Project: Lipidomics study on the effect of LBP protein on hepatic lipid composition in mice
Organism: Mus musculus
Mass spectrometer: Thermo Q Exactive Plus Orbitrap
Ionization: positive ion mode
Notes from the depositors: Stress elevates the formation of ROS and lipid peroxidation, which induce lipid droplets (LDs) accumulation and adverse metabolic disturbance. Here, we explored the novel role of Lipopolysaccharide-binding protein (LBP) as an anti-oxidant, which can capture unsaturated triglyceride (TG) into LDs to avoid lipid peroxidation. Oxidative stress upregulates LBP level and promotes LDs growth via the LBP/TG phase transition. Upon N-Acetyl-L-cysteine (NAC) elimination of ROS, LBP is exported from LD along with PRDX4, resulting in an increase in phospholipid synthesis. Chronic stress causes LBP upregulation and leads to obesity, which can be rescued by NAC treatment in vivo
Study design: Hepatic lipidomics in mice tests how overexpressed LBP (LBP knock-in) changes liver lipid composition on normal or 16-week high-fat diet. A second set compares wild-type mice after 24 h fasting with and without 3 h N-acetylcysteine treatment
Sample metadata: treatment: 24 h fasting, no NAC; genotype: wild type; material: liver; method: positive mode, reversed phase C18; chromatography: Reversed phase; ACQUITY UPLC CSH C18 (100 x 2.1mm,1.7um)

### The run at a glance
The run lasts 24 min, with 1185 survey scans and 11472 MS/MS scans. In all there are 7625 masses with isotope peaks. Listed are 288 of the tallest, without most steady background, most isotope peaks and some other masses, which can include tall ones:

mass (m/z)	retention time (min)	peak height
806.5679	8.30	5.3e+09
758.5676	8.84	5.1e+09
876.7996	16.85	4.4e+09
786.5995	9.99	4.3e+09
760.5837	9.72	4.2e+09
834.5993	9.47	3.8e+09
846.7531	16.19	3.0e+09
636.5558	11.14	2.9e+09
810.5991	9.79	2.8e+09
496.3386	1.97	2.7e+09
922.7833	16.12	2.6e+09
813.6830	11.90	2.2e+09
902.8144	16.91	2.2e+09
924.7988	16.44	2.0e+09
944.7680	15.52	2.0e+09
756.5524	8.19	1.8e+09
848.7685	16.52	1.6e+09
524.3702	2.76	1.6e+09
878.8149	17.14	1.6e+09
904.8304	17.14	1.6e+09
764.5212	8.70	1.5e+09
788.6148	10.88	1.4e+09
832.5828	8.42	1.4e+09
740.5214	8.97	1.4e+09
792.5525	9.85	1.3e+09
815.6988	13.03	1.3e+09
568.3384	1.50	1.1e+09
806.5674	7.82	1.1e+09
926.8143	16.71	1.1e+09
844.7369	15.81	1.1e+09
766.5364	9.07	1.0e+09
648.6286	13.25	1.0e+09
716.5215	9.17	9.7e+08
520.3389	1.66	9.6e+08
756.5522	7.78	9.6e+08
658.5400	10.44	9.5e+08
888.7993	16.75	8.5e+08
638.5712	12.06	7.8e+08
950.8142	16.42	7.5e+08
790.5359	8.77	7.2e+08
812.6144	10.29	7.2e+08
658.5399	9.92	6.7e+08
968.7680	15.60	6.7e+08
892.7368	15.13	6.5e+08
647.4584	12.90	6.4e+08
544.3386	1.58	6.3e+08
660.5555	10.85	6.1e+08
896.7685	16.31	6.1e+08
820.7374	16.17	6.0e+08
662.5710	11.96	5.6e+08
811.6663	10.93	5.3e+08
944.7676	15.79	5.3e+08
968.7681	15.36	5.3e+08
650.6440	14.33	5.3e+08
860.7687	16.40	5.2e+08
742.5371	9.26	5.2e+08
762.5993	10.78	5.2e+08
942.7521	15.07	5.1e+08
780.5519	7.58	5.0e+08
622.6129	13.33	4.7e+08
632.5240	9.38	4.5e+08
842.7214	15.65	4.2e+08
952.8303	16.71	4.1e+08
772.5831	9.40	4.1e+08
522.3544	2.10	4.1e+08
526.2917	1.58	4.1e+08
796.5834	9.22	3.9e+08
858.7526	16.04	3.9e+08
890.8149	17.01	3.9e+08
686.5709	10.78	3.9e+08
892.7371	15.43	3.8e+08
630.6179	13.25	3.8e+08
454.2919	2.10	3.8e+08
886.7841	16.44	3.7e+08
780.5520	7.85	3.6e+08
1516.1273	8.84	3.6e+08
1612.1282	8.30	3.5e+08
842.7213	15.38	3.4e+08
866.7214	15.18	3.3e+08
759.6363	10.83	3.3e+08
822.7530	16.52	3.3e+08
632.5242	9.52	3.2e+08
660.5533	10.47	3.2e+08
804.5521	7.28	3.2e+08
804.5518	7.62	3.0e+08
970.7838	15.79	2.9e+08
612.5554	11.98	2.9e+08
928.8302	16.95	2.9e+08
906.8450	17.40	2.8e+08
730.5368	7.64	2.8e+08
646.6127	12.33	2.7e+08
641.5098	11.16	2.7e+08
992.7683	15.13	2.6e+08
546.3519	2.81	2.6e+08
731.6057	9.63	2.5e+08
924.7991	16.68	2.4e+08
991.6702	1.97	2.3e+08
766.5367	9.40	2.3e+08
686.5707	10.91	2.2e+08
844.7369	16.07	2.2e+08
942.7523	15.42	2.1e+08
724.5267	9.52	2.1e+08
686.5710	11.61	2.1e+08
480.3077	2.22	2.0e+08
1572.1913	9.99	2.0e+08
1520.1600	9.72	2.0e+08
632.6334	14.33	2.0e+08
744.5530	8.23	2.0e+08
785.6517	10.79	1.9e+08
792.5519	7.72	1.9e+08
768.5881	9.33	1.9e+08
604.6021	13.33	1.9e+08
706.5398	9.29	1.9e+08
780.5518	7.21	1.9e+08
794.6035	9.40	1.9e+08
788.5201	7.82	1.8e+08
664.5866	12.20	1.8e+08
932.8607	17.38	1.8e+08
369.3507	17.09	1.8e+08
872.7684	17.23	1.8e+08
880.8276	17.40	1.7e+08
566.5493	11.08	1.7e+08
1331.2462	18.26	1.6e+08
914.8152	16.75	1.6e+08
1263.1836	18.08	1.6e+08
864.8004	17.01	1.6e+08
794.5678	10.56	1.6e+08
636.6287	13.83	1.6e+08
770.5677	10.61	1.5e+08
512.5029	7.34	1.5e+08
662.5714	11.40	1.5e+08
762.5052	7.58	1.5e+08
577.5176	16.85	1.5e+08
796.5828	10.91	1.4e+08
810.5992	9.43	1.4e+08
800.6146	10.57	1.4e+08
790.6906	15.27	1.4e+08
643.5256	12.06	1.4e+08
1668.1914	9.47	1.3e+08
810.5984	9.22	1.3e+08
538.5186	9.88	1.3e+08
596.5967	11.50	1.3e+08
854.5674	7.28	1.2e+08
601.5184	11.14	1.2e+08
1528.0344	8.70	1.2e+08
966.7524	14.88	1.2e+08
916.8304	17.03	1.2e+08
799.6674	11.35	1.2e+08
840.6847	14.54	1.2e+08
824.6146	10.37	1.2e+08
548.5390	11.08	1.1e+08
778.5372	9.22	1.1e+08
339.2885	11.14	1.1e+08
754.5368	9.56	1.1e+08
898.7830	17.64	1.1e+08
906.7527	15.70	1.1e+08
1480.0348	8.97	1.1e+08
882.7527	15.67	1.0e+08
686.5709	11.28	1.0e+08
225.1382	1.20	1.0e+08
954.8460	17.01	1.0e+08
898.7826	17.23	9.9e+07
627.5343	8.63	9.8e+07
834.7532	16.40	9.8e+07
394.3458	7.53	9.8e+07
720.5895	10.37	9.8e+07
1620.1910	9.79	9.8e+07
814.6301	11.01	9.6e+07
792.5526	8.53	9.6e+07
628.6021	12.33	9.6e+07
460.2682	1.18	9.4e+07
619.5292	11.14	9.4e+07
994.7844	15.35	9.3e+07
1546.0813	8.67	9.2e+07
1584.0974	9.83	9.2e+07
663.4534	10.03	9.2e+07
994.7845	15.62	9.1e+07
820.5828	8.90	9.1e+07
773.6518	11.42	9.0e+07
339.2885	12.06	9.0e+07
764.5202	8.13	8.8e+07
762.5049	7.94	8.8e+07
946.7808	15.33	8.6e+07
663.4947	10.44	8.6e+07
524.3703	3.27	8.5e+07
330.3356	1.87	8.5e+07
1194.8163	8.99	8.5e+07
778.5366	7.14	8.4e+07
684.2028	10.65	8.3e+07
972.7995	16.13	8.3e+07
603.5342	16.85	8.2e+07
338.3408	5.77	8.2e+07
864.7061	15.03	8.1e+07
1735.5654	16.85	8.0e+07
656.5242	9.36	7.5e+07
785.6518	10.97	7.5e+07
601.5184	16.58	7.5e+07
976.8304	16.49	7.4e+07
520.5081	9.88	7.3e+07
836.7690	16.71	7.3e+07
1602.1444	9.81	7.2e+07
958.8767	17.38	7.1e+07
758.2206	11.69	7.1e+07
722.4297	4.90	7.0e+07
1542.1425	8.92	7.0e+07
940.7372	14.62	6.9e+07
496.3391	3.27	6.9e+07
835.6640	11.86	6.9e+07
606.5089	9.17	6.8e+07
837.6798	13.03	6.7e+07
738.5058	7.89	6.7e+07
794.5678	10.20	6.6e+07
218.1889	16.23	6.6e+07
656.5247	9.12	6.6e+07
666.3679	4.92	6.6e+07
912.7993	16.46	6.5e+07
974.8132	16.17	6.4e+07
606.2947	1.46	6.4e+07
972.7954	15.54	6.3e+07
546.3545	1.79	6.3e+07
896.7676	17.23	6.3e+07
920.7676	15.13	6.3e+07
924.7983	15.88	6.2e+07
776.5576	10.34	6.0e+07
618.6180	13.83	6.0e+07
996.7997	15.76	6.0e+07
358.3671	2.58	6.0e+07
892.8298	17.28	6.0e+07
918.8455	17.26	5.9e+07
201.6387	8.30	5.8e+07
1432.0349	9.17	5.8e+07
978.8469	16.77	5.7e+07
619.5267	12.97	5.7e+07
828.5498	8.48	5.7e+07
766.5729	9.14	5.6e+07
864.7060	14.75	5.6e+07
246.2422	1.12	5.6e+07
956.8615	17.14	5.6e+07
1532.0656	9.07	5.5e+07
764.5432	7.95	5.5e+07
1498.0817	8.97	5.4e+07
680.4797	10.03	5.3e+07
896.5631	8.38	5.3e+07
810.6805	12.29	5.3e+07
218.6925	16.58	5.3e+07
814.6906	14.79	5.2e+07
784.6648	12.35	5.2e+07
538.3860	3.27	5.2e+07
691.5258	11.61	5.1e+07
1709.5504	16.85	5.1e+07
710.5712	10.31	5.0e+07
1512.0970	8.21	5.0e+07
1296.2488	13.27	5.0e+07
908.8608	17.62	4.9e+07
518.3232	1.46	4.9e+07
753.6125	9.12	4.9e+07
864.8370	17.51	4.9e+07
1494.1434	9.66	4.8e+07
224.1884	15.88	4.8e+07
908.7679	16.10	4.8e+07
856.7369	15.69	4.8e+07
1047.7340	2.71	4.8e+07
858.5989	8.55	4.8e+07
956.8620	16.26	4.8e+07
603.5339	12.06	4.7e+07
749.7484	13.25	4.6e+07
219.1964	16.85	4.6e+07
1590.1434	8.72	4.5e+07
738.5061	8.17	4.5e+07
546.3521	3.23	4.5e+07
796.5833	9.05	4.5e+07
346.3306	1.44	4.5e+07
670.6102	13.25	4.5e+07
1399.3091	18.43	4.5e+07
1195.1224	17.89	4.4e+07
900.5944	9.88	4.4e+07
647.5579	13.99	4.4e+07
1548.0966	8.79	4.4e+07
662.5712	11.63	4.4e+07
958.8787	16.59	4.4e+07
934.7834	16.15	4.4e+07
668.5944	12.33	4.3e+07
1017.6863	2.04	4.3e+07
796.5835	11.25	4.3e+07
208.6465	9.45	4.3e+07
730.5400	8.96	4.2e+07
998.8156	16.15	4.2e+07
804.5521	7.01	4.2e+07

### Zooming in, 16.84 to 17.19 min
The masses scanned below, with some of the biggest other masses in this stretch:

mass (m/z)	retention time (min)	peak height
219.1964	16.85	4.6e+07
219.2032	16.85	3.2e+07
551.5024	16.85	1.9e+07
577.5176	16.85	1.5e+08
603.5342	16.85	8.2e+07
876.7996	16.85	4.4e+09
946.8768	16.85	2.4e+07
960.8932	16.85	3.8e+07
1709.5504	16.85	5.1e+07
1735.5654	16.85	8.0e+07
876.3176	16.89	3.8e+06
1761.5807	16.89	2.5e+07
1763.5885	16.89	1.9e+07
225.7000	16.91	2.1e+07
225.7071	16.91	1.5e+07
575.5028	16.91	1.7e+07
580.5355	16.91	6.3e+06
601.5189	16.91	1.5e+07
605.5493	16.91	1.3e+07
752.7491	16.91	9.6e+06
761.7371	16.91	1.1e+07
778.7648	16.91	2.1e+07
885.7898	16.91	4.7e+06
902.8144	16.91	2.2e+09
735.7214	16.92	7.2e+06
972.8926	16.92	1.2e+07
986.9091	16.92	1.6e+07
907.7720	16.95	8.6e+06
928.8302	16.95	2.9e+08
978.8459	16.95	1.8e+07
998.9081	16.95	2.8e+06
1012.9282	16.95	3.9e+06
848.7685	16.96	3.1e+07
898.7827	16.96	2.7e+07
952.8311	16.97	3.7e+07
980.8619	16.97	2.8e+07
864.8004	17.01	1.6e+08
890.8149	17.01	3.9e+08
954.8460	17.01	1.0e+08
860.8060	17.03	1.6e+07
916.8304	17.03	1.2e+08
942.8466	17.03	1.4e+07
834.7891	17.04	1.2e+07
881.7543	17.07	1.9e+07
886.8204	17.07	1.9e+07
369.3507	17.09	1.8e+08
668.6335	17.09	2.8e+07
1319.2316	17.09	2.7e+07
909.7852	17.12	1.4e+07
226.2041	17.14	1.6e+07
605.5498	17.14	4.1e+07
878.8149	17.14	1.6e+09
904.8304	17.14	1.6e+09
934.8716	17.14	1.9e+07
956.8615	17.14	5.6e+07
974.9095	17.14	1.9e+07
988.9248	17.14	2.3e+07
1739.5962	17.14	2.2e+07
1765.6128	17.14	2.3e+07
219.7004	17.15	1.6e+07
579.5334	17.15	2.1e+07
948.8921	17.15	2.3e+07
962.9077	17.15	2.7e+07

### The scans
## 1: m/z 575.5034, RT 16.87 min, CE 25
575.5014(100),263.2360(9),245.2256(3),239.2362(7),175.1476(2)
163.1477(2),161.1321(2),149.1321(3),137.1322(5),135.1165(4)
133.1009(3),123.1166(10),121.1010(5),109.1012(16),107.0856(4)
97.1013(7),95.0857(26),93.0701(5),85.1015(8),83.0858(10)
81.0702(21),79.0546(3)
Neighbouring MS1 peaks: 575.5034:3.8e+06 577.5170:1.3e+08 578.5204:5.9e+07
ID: Tentative composition C37H67O4+. The call may need more than this one scan.

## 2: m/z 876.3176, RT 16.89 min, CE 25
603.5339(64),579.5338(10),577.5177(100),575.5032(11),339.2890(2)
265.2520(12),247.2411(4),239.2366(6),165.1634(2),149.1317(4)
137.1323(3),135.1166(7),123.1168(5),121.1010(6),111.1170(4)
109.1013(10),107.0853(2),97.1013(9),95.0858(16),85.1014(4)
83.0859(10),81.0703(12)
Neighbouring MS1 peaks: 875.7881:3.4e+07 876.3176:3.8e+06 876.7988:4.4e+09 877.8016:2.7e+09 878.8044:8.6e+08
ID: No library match. No formula scored well. Low-mass fragments fit 109.1013 C8H13+, 97.1013 C7H13+, 95.0858 C7H11+, 83.0859 C6H11+, 81.0703 C6H9+. The spectrum may be mixed.

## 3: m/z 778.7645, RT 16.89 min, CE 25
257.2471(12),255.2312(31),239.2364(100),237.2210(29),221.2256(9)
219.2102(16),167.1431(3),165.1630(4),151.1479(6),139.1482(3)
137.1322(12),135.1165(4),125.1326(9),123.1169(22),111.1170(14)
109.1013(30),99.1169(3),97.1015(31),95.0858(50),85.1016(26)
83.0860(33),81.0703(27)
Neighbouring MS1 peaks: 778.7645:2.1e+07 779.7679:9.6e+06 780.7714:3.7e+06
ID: Ion C50H100NO4+, likely [M+NH4]+ of C50H96O4; structure open.

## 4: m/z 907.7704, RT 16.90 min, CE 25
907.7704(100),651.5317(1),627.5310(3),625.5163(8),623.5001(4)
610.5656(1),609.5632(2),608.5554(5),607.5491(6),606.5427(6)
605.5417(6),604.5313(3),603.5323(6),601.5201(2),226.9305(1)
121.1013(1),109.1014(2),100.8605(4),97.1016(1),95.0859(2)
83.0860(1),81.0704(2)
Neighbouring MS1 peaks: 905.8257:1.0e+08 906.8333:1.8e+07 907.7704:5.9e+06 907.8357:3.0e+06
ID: Fragment formulas: 625.5163 C39H70NaO4+, 623.5001 C39H68NaO4+, 607.5491 C42H71O2+, 603.5323 C37H72NaO4+. Tentatively CCCCCCCCC=CCCCCCCCC(=O)OC(COC(=O)CCCCCCCCCCCCCCC)COC(=O)CCCCCCCC1CC1CC1CC1CCCCC or a related isomer (C57H104O6, [M+Na]+).

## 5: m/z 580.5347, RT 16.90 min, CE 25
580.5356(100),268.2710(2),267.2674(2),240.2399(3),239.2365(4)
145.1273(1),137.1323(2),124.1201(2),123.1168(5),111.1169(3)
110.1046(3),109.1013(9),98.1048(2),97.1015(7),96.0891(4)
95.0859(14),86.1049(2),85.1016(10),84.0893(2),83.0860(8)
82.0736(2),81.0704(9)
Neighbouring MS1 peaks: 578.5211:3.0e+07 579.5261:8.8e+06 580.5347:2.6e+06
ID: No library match. No formula scored well. Low-mass fragments fit 109.1013 C8H13+, 95.0859 C7H11+, 85.1016 C6H13+, 83.0860 C6H11+, 81.0704 C6H9+.

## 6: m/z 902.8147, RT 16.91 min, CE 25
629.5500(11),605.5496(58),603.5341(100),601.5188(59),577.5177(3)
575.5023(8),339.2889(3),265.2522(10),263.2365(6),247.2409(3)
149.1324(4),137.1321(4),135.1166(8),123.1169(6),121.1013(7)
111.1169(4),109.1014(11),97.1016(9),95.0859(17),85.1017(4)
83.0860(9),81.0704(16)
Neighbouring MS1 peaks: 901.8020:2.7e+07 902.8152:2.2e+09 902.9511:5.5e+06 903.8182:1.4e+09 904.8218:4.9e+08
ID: Comes out with scan 4, and together they fit one molecule, C57H104O6, as [M+Na]+ there and [M+NH4]+ here. Lipid: TG 54:3 (C57H104O6, [M+NH4]+). Sum composition; the individual chains are not resolved.

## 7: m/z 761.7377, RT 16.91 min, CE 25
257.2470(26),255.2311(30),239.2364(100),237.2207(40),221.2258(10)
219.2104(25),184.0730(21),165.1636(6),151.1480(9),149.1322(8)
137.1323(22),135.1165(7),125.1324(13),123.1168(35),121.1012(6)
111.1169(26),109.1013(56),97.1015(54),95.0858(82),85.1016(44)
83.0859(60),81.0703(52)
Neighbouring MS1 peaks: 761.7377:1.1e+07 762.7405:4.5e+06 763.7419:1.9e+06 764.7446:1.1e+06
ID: Elutes with scan 3, and together they fit one molecule, C50H96O4, as [M+NH4]+ there and [M+H]+ here. The ion is then C50H97O4+.

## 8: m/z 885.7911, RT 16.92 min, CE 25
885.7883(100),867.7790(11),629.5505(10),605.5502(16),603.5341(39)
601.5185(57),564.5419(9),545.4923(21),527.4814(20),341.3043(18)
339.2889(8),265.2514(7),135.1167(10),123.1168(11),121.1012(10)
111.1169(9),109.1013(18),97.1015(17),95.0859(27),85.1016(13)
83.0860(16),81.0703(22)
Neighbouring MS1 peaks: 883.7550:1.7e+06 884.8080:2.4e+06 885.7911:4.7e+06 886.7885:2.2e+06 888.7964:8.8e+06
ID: Comes out with scan 6, and the two masses fit one molecule, C57H104O6, as [M+NH4]+ there and [M+H]+ here. The ion is then C57H105O6+.

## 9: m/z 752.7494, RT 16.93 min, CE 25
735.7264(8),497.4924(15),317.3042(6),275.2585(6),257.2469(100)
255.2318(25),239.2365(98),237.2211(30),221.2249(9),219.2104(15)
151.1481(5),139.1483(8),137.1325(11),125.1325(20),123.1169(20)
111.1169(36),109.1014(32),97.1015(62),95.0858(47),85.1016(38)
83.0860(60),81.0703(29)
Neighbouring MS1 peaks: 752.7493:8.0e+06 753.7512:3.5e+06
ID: Ion C48H98NO4+, likely [M+NH4]+ of C48H94O4; structure open.
Chance of each structure for C48H94O4 [M+NH4]+: 0.18 16-hexadecanoyloxyhexadecyl hexadecanoate, CCCCCCCCCCCCCCCC(=O)OCCCCCCCCCCCCCCCCOC(=O)CCCCCCCCCCCCCCC; 0.09 1,2-O,O-dihexadecanoyl-1,2-hexadecanediol, CCCCCCCCCCCCCCCC(=O)OCC(CCCCCCCCCCCCCC)OC(=O)CCCCCCCCCCCCCCC; 0.73 something else

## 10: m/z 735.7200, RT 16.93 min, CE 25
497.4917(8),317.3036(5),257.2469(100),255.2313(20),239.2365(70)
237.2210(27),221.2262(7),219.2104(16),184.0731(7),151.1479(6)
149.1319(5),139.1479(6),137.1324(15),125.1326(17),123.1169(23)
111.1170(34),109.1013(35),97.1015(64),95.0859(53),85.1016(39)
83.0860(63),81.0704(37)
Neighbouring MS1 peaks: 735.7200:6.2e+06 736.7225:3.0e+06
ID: Appears at about the same time as scan 9, and together they fit one molecule, C48H94O4, as [M+NH4]+ there and [M+H]+ here. That would make the ion C48H95O4+.

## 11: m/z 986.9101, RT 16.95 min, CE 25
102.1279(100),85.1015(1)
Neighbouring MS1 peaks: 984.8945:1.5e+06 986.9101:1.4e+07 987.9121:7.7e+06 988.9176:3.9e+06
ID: Tentative composition C63H120NO6+.

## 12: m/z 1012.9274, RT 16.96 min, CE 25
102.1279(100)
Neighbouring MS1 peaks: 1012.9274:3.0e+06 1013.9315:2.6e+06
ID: Tentative composition C65H122NO6+. A better scan would help confirm this.

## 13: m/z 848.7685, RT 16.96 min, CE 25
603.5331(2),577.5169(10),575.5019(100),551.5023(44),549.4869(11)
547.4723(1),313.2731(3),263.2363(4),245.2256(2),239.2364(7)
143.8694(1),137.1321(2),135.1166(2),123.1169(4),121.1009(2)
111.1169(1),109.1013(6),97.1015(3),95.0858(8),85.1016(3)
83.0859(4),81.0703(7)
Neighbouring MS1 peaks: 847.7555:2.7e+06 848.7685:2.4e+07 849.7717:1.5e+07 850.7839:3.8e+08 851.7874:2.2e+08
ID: triacylglycerol; TG 50:2; C53H98O6; [M+NH4]+.

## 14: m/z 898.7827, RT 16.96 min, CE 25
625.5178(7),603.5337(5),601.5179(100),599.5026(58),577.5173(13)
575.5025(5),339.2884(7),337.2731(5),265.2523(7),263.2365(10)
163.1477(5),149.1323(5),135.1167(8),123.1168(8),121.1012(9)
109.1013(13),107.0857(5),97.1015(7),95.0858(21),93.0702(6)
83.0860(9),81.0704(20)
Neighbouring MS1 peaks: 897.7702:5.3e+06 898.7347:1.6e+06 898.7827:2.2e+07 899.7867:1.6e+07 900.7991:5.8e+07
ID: Lipid: TG 54:5 (C57H100O6, [M+NH4]+). Sum composition; the individual chains are not resolved.

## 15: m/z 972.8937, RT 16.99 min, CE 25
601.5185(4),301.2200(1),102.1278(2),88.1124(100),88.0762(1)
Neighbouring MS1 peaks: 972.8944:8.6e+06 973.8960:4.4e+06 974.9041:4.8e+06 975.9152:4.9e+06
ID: Tentative composition C62H118NO6+.

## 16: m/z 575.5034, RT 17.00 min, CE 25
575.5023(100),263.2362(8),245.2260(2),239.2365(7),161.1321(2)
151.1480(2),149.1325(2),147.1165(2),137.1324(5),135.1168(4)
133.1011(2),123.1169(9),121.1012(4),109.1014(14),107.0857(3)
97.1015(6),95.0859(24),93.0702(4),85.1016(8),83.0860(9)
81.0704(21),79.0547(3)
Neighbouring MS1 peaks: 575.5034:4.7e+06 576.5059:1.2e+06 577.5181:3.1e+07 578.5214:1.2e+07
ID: Tentative composition C37H67O4+. The call may need more than this one scan.

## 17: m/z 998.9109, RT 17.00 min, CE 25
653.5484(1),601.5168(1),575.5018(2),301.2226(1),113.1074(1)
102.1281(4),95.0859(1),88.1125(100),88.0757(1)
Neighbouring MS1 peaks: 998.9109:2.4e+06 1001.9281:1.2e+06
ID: Tentative composition C64H120NO6+. A better scan would help confirm this.

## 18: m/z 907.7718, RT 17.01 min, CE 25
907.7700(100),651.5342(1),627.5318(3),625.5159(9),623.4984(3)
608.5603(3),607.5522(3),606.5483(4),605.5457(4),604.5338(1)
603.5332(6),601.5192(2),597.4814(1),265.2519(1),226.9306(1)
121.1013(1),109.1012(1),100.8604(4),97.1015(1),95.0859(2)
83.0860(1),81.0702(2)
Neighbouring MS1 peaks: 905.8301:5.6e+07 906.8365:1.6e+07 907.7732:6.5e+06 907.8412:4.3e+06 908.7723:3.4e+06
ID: Ion C57H104NaO6+, likely [M+Na]+ of C57H104O6; structure open.

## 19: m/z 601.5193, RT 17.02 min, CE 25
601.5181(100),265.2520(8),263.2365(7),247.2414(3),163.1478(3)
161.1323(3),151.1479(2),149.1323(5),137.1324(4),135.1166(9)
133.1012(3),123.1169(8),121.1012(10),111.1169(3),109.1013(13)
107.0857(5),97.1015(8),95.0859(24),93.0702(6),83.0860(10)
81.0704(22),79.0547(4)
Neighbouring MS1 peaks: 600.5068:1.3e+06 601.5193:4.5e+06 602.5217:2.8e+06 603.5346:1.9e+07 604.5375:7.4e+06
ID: Ion C39H69O4+, likely [M+H-H2O]+ of C39H70O5; structure open.

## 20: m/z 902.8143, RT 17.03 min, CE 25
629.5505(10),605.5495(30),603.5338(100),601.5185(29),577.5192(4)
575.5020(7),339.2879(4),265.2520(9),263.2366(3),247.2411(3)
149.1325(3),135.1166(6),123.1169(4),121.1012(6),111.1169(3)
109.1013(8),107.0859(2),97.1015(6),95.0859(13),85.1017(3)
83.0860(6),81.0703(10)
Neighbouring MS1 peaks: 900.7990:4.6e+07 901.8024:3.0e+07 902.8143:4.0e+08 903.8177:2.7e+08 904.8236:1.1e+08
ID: Comes out with scan 4, and the two masses fit one molecule, C57H104O6, as [M+Na]+ there and [M+NH4]+ here. Lipid: TG 54:3 (C57H104O6, [M+NH4]+). Only the total of carbons and double bonds is known.

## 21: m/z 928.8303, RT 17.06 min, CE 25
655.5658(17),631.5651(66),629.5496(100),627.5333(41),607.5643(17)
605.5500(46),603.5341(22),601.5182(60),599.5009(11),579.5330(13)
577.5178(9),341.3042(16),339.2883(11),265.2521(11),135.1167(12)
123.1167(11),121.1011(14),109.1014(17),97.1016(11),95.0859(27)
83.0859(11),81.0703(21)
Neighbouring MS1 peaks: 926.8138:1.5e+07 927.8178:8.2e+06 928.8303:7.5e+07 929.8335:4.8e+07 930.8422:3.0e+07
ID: Assigned ions: 631.5651 C41H75O4+, 629.5496 C41H73O4+, 627.5333 C41H71O4+, 605.5500 C39H73O4+, 601.5182 C39H69O4+, 95.0859 C7H11+. Lipid: TG 56:4 (C59H106O6, [M+NH4]+). Sum composition; the individual chains are not resolved.

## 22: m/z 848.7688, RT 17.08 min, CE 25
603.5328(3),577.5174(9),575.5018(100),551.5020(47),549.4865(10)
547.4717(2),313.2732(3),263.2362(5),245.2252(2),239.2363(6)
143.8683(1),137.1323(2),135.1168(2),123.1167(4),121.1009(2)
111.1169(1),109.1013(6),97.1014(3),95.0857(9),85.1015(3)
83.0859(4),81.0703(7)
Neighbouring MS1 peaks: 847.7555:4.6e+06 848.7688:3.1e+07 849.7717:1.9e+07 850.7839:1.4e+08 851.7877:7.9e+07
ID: Fragments: 551.5020 C35H67O4+, 549.4865 C35H65O4+. Level 3: TG 50:2 | C53H98O6 | [M+NH4]+.

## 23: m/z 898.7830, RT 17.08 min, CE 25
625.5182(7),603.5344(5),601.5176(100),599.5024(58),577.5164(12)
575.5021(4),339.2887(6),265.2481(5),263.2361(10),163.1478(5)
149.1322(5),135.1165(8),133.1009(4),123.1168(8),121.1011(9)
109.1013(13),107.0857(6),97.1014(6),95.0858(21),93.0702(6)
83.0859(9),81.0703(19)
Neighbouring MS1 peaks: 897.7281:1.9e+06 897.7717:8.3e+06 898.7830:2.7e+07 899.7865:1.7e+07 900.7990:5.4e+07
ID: [M+NH4]+ of TG 54:5, C57H100O6 (rule-based lipid annotation).

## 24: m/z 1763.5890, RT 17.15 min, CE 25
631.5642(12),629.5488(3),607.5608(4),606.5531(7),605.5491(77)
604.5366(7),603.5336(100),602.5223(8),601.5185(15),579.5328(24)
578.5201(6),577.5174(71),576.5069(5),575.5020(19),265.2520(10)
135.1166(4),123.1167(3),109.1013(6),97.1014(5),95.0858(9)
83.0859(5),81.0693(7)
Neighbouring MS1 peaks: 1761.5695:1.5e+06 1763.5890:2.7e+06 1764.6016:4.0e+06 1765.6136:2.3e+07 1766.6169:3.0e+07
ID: Composition C112H212NO12+; not identified further. Another ion of the same compound would help confirm this. Some main peaks are unassigned, so the spectrum may be mixed.

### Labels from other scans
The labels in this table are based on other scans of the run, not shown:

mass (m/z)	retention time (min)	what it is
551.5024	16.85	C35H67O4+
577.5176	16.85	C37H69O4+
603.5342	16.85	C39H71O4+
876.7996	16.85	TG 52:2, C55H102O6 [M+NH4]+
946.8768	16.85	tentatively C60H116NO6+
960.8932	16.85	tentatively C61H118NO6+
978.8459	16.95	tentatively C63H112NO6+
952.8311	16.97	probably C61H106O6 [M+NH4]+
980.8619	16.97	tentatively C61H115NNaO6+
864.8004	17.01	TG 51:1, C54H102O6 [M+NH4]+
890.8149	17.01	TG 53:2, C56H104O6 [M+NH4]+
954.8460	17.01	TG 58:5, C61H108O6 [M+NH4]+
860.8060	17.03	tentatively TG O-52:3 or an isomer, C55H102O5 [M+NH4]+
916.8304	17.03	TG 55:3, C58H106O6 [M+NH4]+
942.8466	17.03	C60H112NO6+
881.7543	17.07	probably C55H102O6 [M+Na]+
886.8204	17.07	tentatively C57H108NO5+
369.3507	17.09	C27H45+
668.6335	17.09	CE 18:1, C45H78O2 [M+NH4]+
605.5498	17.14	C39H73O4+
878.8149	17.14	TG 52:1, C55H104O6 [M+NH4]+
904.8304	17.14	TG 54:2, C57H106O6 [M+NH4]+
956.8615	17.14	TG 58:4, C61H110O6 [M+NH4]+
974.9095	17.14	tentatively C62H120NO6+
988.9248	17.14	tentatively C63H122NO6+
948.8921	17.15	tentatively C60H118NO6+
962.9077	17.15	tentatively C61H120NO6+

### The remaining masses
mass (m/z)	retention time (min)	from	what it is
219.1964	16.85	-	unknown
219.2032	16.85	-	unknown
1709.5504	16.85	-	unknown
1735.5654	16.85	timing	probably [2M+NH4]+ of the molecule that gives 876.7996 (TG 52:2)
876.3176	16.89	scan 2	unknown
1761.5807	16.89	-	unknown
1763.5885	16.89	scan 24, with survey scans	probably an isotope peak of 1761.5807, and not the ion that its scan alone suggests
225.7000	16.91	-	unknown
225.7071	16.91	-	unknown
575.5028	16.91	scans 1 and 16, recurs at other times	tentatively C37H67O4+ (perhaps background, or a peak's tail)
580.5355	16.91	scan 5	unknown
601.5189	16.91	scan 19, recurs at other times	probably C39H70O5 [M+H-H2O]+ (perhaps background, or a peak's tail)
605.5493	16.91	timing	probably an in-source fragment of the molecule that gives 902.8144 (TG 54:3)
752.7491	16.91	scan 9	probably C48H94O4 [M+NH4]+
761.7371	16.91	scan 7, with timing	probably [M+H]+ of the molecule that gives 778.7648 (C50H96O4)
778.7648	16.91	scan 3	probably C50H96O4 [M+NH4]+
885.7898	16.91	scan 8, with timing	probably [M+H]+ of the molecule that gives 902.8144 (TG 54:3)
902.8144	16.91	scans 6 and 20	TG 54:3, C57H104O6 [M+NH4]+
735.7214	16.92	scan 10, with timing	probably [M+H]+ of the molecule that gives 752.7491 (C48H94O4)
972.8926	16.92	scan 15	tentatively C62H118NO6+
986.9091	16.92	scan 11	tentatively C63H120NO6+
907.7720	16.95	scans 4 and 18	tentatively CCCCCCCCC=CCCCCCCCC(=O)OC(COC(=O)CCCCCCCCCCCCCCC)COC(=O)CCCCCCCC1CC1CC1CC1CCCCC or an isomer, C57H104O6 [M+Na]+
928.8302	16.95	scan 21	TG 56:4, C59H106O6 [M+NH4]+
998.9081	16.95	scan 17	tentatively C64H120NO6+
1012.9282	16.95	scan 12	tentatively C65H122NO6+
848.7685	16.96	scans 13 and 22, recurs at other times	TG 50:2, C53H98O6 [M+NH4]+ (perhaps background, or a peak's tail)
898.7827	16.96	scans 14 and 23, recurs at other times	TG 54:5, C57H100O6 [M+NH4]+ (perhaps background, or a peak's tail)
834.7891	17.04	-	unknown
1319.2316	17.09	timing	probably [2M+NH4]+ of the molecule that gives 668.6335 (CE 18:1)
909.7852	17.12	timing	probably [M+Na]+ of the molecule that gives 904.8304 (TG 54:2)
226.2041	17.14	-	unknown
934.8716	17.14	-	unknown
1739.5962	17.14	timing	probably [2M+NH4]+ of the molecule that gives 878.8149 (TG 52:1)
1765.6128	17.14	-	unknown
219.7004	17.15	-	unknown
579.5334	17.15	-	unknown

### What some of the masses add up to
- At 16.85 min, 2 masses probably come from one molecule, TG 52:2 (C55H102O6): 876.7996 [M+NH4]+ and 1735.5654 [2M+NH4]+.
- At 16.91 min, 3 masses probably come from one molecule, TG 54:3 (C57H104O6): 902.8144 [M+NH4]+, 885.7898 [M+H]+ and 605.5493 fragment.
- At 16.91 min, 2 masses probably come from one molecule, C50H96O4: 778.7648 [M+NH4]+ and 761.7371 [M+H]+.
- At 16.91 min, 2 masses probably come from one molecule, C48H94O4: 752.7491 [M+NH4]+ and 735.7214 [M+H]+.
- At 17.09 min, 2 masses probably come from one molecule, CE 18:1 (C45H78O2): 668.6335 [M+NH4]+ and 1319.2316 [2M+NH4]+.
- At 17.14 min, 2 masses probably come from one molecule, TG 52:1 (C55H104O6): 878.8149 [M+NH4]+ and 1739.5962 [2M+NH4]+.
- At 17.14 min, 2 masses probably come from one molecule, TG 54:2 (C57H106O6): 904.8304 [M+NH4]+ and 909.7852 [M+Na]+.